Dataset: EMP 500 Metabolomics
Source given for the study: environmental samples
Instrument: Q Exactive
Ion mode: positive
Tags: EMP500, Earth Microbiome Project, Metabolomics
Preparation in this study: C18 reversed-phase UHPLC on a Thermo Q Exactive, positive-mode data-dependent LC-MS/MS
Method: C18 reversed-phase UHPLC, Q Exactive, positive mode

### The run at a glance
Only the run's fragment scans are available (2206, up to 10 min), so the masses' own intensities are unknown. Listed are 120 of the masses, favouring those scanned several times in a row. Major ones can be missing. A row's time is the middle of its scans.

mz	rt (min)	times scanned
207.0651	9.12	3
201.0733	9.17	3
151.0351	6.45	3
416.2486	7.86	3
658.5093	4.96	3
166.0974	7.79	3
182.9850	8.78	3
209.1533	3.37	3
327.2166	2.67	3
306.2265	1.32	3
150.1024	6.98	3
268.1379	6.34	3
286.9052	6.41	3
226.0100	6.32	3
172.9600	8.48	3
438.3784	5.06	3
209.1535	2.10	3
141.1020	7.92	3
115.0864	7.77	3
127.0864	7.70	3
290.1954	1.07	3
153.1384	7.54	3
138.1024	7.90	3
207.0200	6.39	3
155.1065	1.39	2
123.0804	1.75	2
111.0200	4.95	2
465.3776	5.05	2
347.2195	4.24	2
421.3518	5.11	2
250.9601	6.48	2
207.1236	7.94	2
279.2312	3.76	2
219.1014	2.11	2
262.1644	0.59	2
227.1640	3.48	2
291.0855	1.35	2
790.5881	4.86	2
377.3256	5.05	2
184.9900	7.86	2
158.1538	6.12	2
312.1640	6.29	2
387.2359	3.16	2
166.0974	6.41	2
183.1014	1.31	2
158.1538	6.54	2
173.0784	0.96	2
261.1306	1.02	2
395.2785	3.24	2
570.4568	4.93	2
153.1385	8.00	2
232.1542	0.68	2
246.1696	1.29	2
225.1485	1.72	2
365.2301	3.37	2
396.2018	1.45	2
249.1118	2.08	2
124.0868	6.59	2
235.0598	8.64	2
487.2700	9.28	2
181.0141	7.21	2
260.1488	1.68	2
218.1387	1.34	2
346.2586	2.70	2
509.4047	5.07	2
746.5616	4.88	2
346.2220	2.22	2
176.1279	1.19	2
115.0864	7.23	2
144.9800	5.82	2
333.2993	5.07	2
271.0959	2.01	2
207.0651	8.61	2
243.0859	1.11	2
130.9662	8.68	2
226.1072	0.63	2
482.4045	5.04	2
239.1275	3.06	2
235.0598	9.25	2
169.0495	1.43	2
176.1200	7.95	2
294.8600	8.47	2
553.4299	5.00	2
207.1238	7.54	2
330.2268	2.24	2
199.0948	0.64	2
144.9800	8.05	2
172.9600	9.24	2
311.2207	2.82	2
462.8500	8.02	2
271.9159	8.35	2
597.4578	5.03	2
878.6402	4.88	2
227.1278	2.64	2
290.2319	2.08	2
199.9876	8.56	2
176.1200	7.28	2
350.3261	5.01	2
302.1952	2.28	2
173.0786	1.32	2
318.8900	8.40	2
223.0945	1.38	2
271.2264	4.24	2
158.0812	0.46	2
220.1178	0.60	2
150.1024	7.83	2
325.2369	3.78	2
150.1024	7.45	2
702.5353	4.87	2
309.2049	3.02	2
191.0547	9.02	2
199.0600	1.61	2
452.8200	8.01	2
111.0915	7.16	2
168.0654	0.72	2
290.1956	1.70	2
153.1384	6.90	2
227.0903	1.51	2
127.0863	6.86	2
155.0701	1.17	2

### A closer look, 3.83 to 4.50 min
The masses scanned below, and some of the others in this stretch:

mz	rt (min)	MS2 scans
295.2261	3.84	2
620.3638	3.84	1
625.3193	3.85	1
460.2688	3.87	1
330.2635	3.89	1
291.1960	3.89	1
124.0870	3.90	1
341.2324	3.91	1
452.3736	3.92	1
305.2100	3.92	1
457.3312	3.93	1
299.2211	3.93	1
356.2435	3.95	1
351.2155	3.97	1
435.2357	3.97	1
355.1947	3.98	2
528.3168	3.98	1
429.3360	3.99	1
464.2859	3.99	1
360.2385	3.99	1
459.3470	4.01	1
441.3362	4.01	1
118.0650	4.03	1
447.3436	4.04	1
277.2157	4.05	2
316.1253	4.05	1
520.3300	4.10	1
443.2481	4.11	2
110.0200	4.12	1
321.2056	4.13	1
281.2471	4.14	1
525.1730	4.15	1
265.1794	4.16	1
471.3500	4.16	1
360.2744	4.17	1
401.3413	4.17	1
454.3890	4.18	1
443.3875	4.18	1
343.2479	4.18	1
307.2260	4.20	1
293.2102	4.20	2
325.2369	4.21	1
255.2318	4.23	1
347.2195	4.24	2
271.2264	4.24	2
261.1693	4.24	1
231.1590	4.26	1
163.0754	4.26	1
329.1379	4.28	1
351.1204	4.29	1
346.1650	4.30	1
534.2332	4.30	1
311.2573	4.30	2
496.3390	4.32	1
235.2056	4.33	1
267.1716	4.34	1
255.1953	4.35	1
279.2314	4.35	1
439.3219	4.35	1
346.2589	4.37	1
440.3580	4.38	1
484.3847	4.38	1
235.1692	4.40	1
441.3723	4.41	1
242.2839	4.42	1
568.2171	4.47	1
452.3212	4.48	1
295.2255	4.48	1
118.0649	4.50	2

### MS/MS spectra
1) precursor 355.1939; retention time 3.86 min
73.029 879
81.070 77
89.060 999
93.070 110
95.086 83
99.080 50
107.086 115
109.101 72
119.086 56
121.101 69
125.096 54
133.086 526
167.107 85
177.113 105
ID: C15H31O9+; most likely C15H30O9 as [M+H]+. No structure assigned.
Peak formulas, by exact mass:
177.113 = C8H17O4+
167.107 = C10H15O2+
133.086 = C6H13O3+
125.096 = C8H13O+
121.101 = C9H13+
119.086 = C9H11+
109.101 = C8H13+
107.086 = C8H11+
99.080 = C6H11O+
95.086 = C7H11+
93.070 = C7H9+
89.060 = C4H9O2+
81.070 = C6H9+
73.029 = C3H5O2+
Possible structures for C15H30O9 [M+H]+ (probability):
O=COCCOCCOCCOCCOCCOCCOCCO (in silico) (0.13)
O=C(O)CCOCCOCCOCCOCCOCCOCCO (0.07)
something else (0.80)

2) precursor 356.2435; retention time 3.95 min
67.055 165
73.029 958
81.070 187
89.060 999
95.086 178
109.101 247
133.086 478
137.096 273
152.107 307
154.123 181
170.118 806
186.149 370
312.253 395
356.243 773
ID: C19H34NO5+; most likely C19H33NO5 as [M+H]+. No structure assigned.
Peak formulas, by exact mass:
356.243 = C19H34NO5+ (precursor)
312.253 = C18H34NO3+ loss of CO2
186.149 = C10H20NO2+
170.118 = C9H16NO2+
154.123 = C9H16NO+
152.107 = C9H14NO+
137.096 = C9H13O+
109.101 = C8H13+
95.086 = C7H11+
81.070 = C6H9+
73.029 = C3H5O2+
67.055 = C5H7+

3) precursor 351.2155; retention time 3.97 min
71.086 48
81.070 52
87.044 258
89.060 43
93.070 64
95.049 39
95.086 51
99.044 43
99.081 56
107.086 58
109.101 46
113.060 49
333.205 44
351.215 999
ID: Tentative composition C20H31O5+.
Peak formulas, by exact mass:
351.215 = C20H31O5+ (precursor)
333.205 = C20H29O4+ loss of H2O
113.060 = C6H9O2+
109.101 = C8H13+
107.086 = C8H11+
99.081 = C6H11O+
99.044 = C5H7O2+
95.086 = C7H11+
95.049 = C6H7O+
93.070 = C7H9+
87.044 = C4H7O2+
81.070 = C6H9+
71.086 = C5H11+

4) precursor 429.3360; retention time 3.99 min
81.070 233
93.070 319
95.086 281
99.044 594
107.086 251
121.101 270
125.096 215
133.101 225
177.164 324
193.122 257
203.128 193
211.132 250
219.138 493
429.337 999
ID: The ion is C28H45O3+.
Peak formulas, by exact mass:
429.337 = C28H45O3+ (precursor)
219.138 = C14H19O2+
211.132 = C12H19O3+
193.122 = C12H17O2+
177.164 = C13H21+
133.101 = C10H13+
125.096 = C8H13O+
121.101 = C9H13+
107.086 = C8H11+
99.044 = C5H7O2+
95.086 = C7H11+
93.070 = C7H9+
81.070 = C6H9+

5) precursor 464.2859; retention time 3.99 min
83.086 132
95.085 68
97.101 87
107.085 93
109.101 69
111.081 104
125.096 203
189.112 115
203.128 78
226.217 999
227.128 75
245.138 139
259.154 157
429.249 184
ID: The ion is C22H42NO9+.
Peak formulas, by exact mass:
429.249 = C22H37O8+ loss of H2O + NH3
259.154 = C13H23O5+
245.138 = C12H21O5+
227.128 = C12H19O4+
226.217 = C14H28NO+
203.128 = C10H19O4+
189.112 = C9H17O4+
125.096 = C8H13O+
111.081 = C7H11O+
109.101 = C8H13+
107.085 = C8H11+
97.101 = C7H13+
95.085 = C7H11+
83.086 = C6H11+

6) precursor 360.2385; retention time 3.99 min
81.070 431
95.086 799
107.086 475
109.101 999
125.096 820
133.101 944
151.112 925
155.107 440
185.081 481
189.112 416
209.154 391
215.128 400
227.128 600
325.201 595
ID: The ion is C18H34NO6+.
Peak formulas, by exact mass:
325.201 = C18H29O5+ loss of H2O + NH3
227.128 = C12H19O4+
215.128 = C11H19O4+
209.154 = C13H21O2+
189.112 = C9H17O4+
185.081 = C9H13O4+
155.107 = C9H15O2+
151.112 = C10H15O+
133.101 = C10H13+
125.096 = C8H13O+
109.101 = C8H13+
107.086 = C8H11+
95.086 = C7H11+
81.070 = C6H9+

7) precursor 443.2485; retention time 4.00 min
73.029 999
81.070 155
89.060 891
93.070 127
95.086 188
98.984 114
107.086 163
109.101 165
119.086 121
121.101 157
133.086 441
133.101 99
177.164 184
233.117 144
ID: C19H39O11+; most likely C19H38O11 as [M+H]+. No structure assigned.
Peak formulas, by exact mass:
233.117 = C14H17O3+
177.164 = C13H21+
133.101 = C10H13+
133.086 = C6H13O3+
121.101 = C9H13+
119.086 = C9H11+
109.101 = C8H13+
107.086 = C8H11+
95.086 = C7H11+
93.070 = C7H9+
89.060 = C4H9O2+
81.070 = C6H9+
73.029 = C3H5O2+
Possible structures for C19H38O11 [M+H]+ (probability):
O=C(O)CCOCCOCCOCCOCCOCCOCCOCCOCCO (0.11)
O=COCCOCCOCCOCCOCCOCCOCCOCCOCCO (in silico) (0.03)
something else (0.86)

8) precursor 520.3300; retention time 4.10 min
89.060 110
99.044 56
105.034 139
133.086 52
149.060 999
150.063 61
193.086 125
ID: [M+NH4]+ of C22H46O12; best candidate, uncertain: undecaethylene glycol, OCCOCCOCCOCCOCCOCCOCCOCCOCCOCCOCCO. A better scan would help confirm this.
Peak formulas, by exact mass:
193.086 = C11H13O3+
149.060 = C9H9O2+
133.086 = C6H13O3+
105.034 = C7H5O+
99.044 = C5H7O2+
89.060 = C4H9O2+
Possible structures for C22H46O12 [M+NH4]+ (probability):
undecaethylene glycol, OCCOCCOCCOCCOCCOCCOCCOCCOCCOCCOCCO (0.51)
something else (0.49)

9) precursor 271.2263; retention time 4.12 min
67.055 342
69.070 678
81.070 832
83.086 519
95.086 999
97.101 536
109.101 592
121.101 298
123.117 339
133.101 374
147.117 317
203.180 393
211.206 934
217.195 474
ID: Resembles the [M+H]+ spectrum of FA 18:2;O (m/z 297.2424); the precursor differs by -C2H2. (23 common, 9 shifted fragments) Likely C16H30O3, observed as [M+H]+. The formula is firmer than the structure.
Peak formulas, by exact mass:
217.195 = C16H25+ loss of 3 H2O
147.117 = C11H15+
133.101 = C10H13+
123.117 = C9H15+
121.101 = C9H13+
109.101 = C8H13+
97.101 = C7H13+
95.086 = C7H11+
83.086 = C6H11+
81.070 = C6H9+
69.070 = C5H9+
67.055 = C5H7+

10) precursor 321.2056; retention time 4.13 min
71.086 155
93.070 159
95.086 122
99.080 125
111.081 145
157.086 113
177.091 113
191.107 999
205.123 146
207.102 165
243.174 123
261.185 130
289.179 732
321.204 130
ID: The ion is C19H29O4+.
Peak formulas, by exact mass:
321.204 = C19H29O4+ (precursor)
289.179 = C18H25O3+ loss of CH4O
261.185 = C17H25O2+ loss of C2H4O2
243.174 = C17H23O+ loss of C2H6O3
207.102 = C12H15O3+
205.123 = C13H17O2+
191.107 = C12H15O2+
177.091 = C11H13O2+
157.086 = C8H13O3+
111.081 = C7H11O+
99.080 = C6H11O+
95.086 = C7H11+
93.070 = C7H9+
71.086 = C5H11+

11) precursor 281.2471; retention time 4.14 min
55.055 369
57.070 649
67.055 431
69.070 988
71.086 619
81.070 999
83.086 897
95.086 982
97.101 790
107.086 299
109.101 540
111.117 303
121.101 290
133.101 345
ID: The ion is C18H33O2+. Class: Fatty Acyls.
Peak formulas, by exact mass:
133.101 = C10H13+
121.101 = C9H13+
111.117 = C8H15+
109.101 = C8H13+
107.086 = C8H11+
97.101 = C7H13+
95.086 = C7H11+
83.086 = C6H11+
81.070 = C6H9+
71.086 = C5H11+
69.070 = C5H9+
67.055 = C5H7+
57.070 = C4H9+
55.055 = C4H7+

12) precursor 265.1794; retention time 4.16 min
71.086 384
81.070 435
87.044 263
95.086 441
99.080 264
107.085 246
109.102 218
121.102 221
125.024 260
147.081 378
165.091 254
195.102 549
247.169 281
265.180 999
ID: The ion is C16H25O3+.
Peak formulas, by exact mass:
265.180 = C16H25O3+ (precursor)
247.169 = C16H23O2+ loss of H2O
195.102 = C11H15O3+ loss of C5H10
165.091 = C10H13O2+
147.081 = C10H11O+
125.024 = C6H5O3+
121.102 = C9H13+
109.102 = C8H13+
107.085 = C8H11+
99.080 = C6H11O+
95.086 = C7H11+
87.044 = C4H7O2+
81.070 = C6H9+
71.086 = C5H11+

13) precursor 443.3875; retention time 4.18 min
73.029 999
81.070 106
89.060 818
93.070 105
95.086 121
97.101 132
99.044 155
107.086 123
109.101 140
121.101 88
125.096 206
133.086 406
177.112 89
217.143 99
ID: C30H51O2+; most likely C30H50O2 as [M+H]+. No structure assigned.
Peak formulas, by exact mass:
125.096 = C8H13O+
121.101 = C9H13+
109.101 = C8H13+
107.086 = C8H11+
99.044 = C5H7O2+
97.101 = C7H13+
95.086 = C7H11+
93.070 = C7H9+
81.070 = C6H9+
73.029 = C3H5O2+
Possible structures for C30H50O2 [M+H]+ (probability):
4,4-Dimethyl-14a-formyl-5a-cholesta-8-en-3b-ol, CC(C)CCCC(C)C1CCC2(C=O)C3=C(CCC12C)C1(C)CCC(O)C(C)(C)C1CC3 (0.06)
CC(CC=CC(C)(C)O)C1CCC2(C)C3CCC4C(C)(C)C(O)CCC45CC35CCC12C (0.05)
something else (0.89)

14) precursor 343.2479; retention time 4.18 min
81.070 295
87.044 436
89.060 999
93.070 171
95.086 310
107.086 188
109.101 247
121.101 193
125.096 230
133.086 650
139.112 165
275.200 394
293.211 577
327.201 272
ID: C19H35O5+; most likely C19H34O5 as [M+H]+. No structure assigned.
Peak formulas, by exact mass:
293.211 = C18H29O3+
275.200 = C18H27O2+
139.112 = C9H15O+
125.096 = C8H13O+
121.101 = C9H13+
109.101 = C8H13+
107.086 = C8H11+
95.086 = C7H11+
93.070 = C7H9+
87.044 = C4H7O2+
81.070 = C6H9+

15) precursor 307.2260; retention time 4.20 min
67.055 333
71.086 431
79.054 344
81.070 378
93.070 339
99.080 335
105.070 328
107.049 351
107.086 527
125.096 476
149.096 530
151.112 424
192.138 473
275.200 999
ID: Elutes with scan 14, and together they fit one molecule, C19H34O5, as [M+H]+ there and [M+H-2H2O]+ here. The ion is then C19H31O3+.
Peak formulas, by exact mass:
275.200 = C18H27O2+ loss of CH4O
151.112 = C10H15O+
149.096 = C10H13O+
125.096 = C8H13O+
107.086 = C8H11+
107.049 = C7H7O+
105.070 = C8H9+
93.070 = C7H9+
81.070 = C6H9+
79.054 = C6H7+
67.055 = C5H7+

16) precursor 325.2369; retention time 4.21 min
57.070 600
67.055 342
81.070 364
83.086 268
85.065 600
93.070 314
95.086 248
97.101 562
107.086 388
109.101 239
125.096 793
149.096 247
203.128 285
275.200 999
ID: Appears at about the same time as scan 14, and together they fit one molecule, C19H34O5, as [M+H]+ there and [M+H-H2O]+ here. The ion is then C19H33O4+.
Peak formulas, by exact mass:
275.200 = C18H27O2+
203.128 = C10H19O4+
149.096 = C10H13O+
125.096 = C8H13O+
109.101 = C8H13+
107.086 = C8H11+
97.101 = C7H13+
95.086 = C7H11+
93.070 = C7H9+
85.065 = C5H9O+
83.086 = C6H11+
81.070 = C6H9+
67.055 = C5H7+
57.070 = C4H9+

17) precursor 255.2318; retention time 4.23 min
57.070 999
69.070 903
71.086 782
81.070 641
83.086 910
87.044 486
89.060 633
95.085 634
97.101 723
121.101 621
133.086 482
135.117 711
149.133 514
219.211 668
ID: The ion is C16H31O2+.
Peak formulas, by exact mass:
219.211 = C16H27+ loss of 2 H2O
135.117 = C10H15+
121.101 = C9H13+
97.101 = C7H13+
95.085 = C7H11+
87.044 = C4H7O2+
83.086 = C6H11+
81.070 = C6H9+
71.086 = C5H11+
69.070 = C5H9+
57.070 = C4H9+

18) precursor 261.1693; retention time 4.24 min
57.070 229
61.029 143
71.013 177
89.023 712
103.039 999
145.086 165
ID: C13H25O5+; most likely C13H24O5 as [M+H]+. No structure assigned.
Peak formulas, by exact mass:
145.086 = C7H13O3+
103.039 = C4H7O3+
89.023 = C3H5O3+
71.013 = C3H3O2+
61.029 = C2H5O2+
57.070 = C4H9+

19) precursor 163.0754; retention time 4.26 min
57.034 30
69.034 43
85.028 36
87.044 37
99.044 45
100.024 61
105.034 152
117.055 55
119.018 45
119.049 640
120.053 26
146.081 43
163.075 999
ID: The ion is C10H11O2+. May be an in-source fragment.
Peak formulas, by exact mass:
163.075 = C10H11O2+ (precursor)
119.049 = C8H7O+ loss of C2H4O
105.034 = C7H5O+ loss of C3H6O
99.044 = C5H7O2+ loss of C5H4
87.044 = C4H7O2+ loss of C6H4
85.028 = C4H5O2+ loss of C6H6
69.034 = C4H5O+ loss of C6H6O
57.034 = C3H5O+

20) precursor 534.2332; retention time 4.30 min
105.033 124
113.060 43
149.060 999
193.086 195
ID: C27H36NO10+; most likely C27H32O10 as [M+NH4]+. No structure assigned.
Peak formulas, by exact mass:
193.086 = C11H13O3+
149.060 = C9H9O2+
113.060 = C6H9O2+
105.033 = C7H5O+
Possible structures for C27H32O10 [M+NH4]+ (probability):
O=C(CCCC(=O)OCCOCCOC(=O)c1ccccc1)OCCOCCOC(=O)c1ccccc1 (in silico) (0.20)
something else (0.80)

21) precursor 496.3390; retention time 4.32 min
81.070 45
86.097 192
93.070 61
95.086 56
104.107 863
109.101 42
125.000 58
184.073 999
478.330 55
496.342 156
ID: Level 3: LPC 16:0 | C24H50NO7P | [M+H]+.
Peak formulas, by exact mass:
496.342 = C24H51NO7P+ (precursor)
478.330 = C24H49NO6P+ loss of H2O
184.073 = C5H15NO4P+
125.000 = C2H6O4P+
109.101 = C8H13+
104.107 = C5H14NO+
95.086 = C7H11+
93.070 = C7H9+
86.097 = C5H12N+
81.070 = C6H9+

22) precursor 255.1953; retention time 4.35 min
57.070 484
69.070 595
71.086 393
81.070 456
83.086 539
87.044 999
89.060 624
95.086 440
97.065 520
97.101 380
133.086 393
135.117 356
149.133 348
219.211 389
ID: The ion is C15H27O3+.
Peak formulas, by exact mass:
149.133 = C11H17+
135.117 = C10H15+
97.101 = C7H13+
97.065 = C6H9O+
95.086 = C7H11+
87.044 = C4H7O2+
83.086 = C6H11+
81.070 = C6H9+
71.086 = C5H11+
69.070 = C5H9+
57.070 = C4H9+

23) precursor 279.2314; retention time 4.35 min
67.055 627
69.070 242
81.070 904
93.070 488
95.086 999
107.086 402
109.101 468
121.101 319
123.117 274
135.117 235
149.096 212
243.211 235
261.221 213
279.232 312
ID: The ion is C18H31O2+.
Peak formulas, by exact mass:
279.232 = C18H31O2+ (precursor)
261.221 = C18H29O+ loss of H2O
243.211 = C18H27+ loss of 2 H2O
149.096 = C10H13O+
135.117 = C10H15+
123.117 = C9H15+
121.101 = C9H13+
109.101 = C8H13+
107.086 = C8H11+
95.086 = C7H11+
93.070 = C7H9+
81.070 = C6H9+
69.070 = C5H9+
67.055 = C5H7+

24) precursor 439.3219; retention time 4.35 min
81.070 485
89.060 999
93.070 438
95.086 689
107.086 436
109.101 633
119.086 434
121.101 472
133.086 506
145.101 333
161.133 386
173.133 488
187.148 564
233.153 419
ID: Tentative composition C29H43O3+.
Peak formulas, by exact mass:
233.153 = C15H21O2+
187.148 = C14H19+
173.133 = C13H17+
161.133 = C12H17+
145.101 = C11H13+
121.101 = C9H13+
119.086 = C9H11+
109.101 = C8H13+
107.086 = C8H11+
95.086 = C7H11+
93.070 = C7H9+
81.070 = C6H9+

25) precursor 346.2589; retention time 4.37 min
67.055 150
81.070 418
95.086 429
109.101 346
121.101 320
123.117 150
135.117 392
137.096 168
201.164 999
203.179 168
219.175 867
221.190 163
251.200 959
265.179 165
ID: The ion is C18H36NO5+.
Peak formulas, by exact mass:
265.179 = C16H25O3+
251.200 = C16H27O2+
221.190 = C15H25O+
219.175 = C15H23O+
203.179 = C15H23+
201.164 = C15H21+
137.096 = C9H13O+
135.117 = C10H15+
123.117 = C9H15+
121.101 = C9H13+
109.101 = C8H13+
95.086 = C7H11+
81.070 = C6H9+
67.055 = C5H7+

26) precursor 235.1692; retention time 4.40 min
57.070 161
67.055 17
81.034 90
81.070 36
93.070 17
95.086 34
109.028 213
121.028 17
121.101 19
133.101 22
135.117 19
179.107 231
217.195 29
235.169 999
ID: C15H23O2+; most likely C15H22O2 as [M+H]+. No structure assigned.
Peak formulas, by exact mass:
235.169 = C15H23O2+ (precursor)
179.107 = C11H15O2+ loss of C4H8
135.117 = C10H15+
133.101 = C10H13+
121.101 = C9H13+
121.028 = C7H5O2+
109.028 = C6H5O2+
95.086 = C7H11+
93.070 = C7H9+
81.070 = C6H9+
81.034 = C5H5O+
67.055 = C5H7+
57.070 = C4H9+
Possible structures for C15H22O2 [M+H]+ (probability):
3,5-Ditert-butyl-4-hydroxybenzaldehyde, CC(C)(C)c1cc(C=O)cc(C(C)(C)C)c1O (0.46)
4,6-ditert-butyl-1,3-benzodioxole, CC(C)(C)c1cc2c(c(C(C)(C)C)c1)OCO2 (0.04)
3,5-Di-tert-butylsalicylaldehyde, CC(C)(C)c1cc(C=O)c(O)c(C(C)(C)C)c1 (0.03)
something else (0.47)

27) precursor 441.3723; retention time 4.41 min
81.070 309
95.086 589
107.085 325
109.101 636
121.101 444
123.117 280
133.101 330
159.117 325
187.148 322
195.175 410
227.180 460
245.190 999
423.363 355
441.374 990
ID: The ion is C30H49O2+.
Peak formulas, by exact mass:
441.374 = C30H49O2+ (precursor)
423.363 = C30H47O+ loss of H2O
245.190 = C17H25O+
227.180 = C17H23+
195.175 = C13H23O+
187.148 = C14H19+
159.117 = C12H15+
133.101 = C10H13+
123.117 = C9H15+
121.101 = C9H13+
109.101 = C8H13+
107.085 = C8H11+
95.086 = C7H11+
81.070 = C6H9+

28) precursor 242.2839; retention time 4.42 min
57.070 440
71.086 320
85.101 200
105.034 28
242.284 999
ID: The ion is C16H36N+.
Peak formulas, by exact mass:
242.284 = C16H36N+ (precursor)
85.101 = C6H13+
71.086 = C5H11+
57.070 = C4H9+

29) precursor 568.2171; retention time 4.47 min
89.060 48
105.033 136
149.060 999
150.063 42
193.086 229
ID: C30H34NO10+; most likely C30H30O10 as [M+NH4]+. No structure assigned.
Peak formulas, by exact mass:
193.086 = C11H13O3+
149.060 = C9H9O2+
105.033 = C7H5O+
89.060 = C4H9O2+
Possible structures for C30H30O10 [M+NH4]+ (probability):
O=C(OCCOCCOC(=O)c1ccccc1C(=O)OCCOCCOC(=O)c1ccccc1)c1ccccc1 (in silico) (0.19)
something else (0.81)

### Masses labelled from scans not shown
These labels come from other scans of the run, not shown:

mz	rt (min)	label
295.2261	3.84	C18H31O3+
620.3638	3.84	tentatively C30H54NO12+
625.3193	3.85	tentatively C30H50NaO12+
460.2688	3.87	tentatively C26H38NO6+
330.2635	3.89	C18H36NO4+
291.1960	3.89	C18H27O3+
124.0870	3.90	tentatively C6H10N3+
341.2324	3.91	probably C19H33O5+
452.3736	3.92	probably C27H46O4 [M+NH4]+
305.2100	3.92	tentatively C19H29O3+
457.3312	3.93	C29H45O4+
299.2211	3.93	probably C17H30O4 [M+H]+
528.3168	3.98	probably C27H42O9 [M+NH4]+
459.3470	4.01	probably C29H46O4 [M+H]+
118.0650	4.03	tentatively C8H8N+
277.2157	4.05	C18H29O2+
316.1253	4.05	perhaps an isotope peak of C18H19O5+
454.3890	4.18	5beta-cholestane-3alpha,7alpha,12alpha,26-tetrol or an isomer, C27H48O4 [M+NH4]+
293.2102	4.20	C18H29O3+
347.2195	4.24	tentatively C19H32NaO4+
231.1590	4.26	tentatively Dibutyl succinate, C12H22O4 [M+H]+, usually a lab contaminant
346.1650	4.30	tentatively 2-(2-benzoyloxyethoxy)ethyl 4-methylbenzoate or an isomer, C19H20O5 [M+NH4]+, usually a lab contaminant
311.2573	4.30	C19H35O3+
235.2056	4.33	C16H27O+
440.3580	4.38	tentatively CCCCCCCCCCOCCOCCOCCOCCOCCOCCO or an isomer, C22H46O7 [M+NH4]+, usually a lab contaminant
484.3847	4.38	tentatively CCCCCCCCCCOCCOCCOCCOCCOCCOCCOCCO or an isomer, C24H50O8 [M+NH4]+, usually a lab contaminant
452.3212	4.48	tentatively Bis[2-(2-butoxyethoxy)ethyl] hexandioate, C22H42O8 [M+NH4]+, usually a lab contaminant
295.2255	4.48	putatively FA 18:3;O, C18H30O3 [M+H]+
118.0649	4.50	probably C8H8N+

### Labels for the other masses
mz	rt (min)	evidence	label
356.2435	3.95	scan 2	probably C19H33NO5 [M+H]+
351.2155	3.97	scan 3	tentatively C20H31O5+
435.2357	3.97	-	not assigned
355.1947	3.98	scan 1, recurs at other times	probably C15H30O9 [M+H]+ (perhaps background, or a peak's tail)
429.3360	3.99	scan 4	C28H45O3+
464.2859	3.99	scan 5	C22H42NO9+
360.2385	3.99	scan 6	C18H34NO6+
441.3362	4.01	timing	probably [M+H-H2O]+ of the molecule that gives 459.3470 (C29H46O4)
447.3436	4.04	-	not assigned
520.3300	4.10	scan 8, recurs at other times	tentatively undecaethylene glycol, C22H46O12 [M+NH4]+, usually a lab contaminant (perhaps background, or a peak's tail)
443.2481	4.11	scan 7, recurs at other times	probably C19H38O11 [M+H]+ (perhaps background, or a peak's tail)
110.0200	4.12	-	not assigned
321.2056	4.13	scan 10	C19H29O4+
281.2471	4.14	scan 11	C18H33O2+
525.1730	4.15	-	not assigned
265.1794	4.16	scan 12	C16H25O3+
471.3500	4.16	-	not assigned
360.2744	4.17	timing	probably [M+NH4]+ of the molecule that gives 343.2479 (C19H34O5)
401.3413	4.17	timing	probably [M+H-2H2O]+ of the molecule that gives 454.3890 (C27H48O4)
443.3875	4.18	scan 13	probably C30H50O2 [M+H]+
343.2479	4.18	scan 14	probably C19H34O5 [M+H]+
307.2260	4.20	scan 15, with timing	probably [M+H-2H2O]+ of the molecule that gives 343.2479 (C19H34O5)
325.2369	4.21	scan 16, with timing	probably [M+H-H2O]+ of the molecule that gives 343.2479 (C19H34O5)
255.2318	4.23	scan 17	C16H31O2+
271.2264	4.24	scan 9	probably C16H30O3 [M+H]+
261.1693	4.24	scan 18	probably C13H24O5 [M+H]+
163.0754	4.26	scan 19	C10H11O2+
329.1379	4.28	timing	probably [M+H]+ of the molecule that gives 346.1650 (tentatively 2-(2-benzoyloxyethoxy)ethyl 4-methylbenzoate or an isomer), usually a lab contaminant
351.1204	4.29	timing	probably [M+Na]+ of the molecule that gives 346.1650 (tentatively 2-(2-benzoyloxyethoxy)ethyl 4-methylbenzoate or an isomer), usually a lab contaminant
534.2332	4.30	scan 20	probably C27H32O10 [M+NH4]+
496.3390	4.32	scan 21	LPC 16:0, C24H50NO7P [M+H]+
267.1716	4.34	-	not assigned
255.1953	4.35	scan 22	C15H27O3+
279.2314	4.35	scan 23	C18H31O2+
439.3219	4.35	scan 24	tentatively C29H43O3+
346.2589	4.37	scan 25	C18H36NO5+
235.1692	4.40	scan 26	probably C15H22O2 [M+H]+
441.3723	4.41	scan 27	C30H49O2+
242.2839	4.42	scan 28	C16H36N+
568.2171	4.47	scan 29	probably C30H30O10 [M+NH4]+

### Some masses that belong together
- At 4.01 min, 2 masses probably come from one molecule, C29H46O4: 459.3470 [M+H]+ and 441.3362 [M+H-H2O]+.
- At 4.18 min, 2 masses probably come from one molecule, 5beta-cholestane-3alpha,7alpha,12alpha,26-tetrol or an isomer (C27H48O4): 454.3890 [M+NH4]+ and 401.3413 [M+H-2H2O]+.
- At 4.18 min, 4 masses probably come from one molecule, C19H34O5: 343.2479 [M+H]+, 360.2744 [M+NH4]+, 325.2369 [M+H-H2O]+ and 307.2260 [M+H-2H2O]+.
- At 4.30 min, 3 masses probably come from one molecule, tentatively 2-(2-benzoyloxyethoxy)ethyl 4-methylbenzoate or an isomer (C19H20O5), usually a lab contaminant: 346.1650 [M+NH4]+, 329.1379 [M+H]+ and 351.1204 [M+Na]+.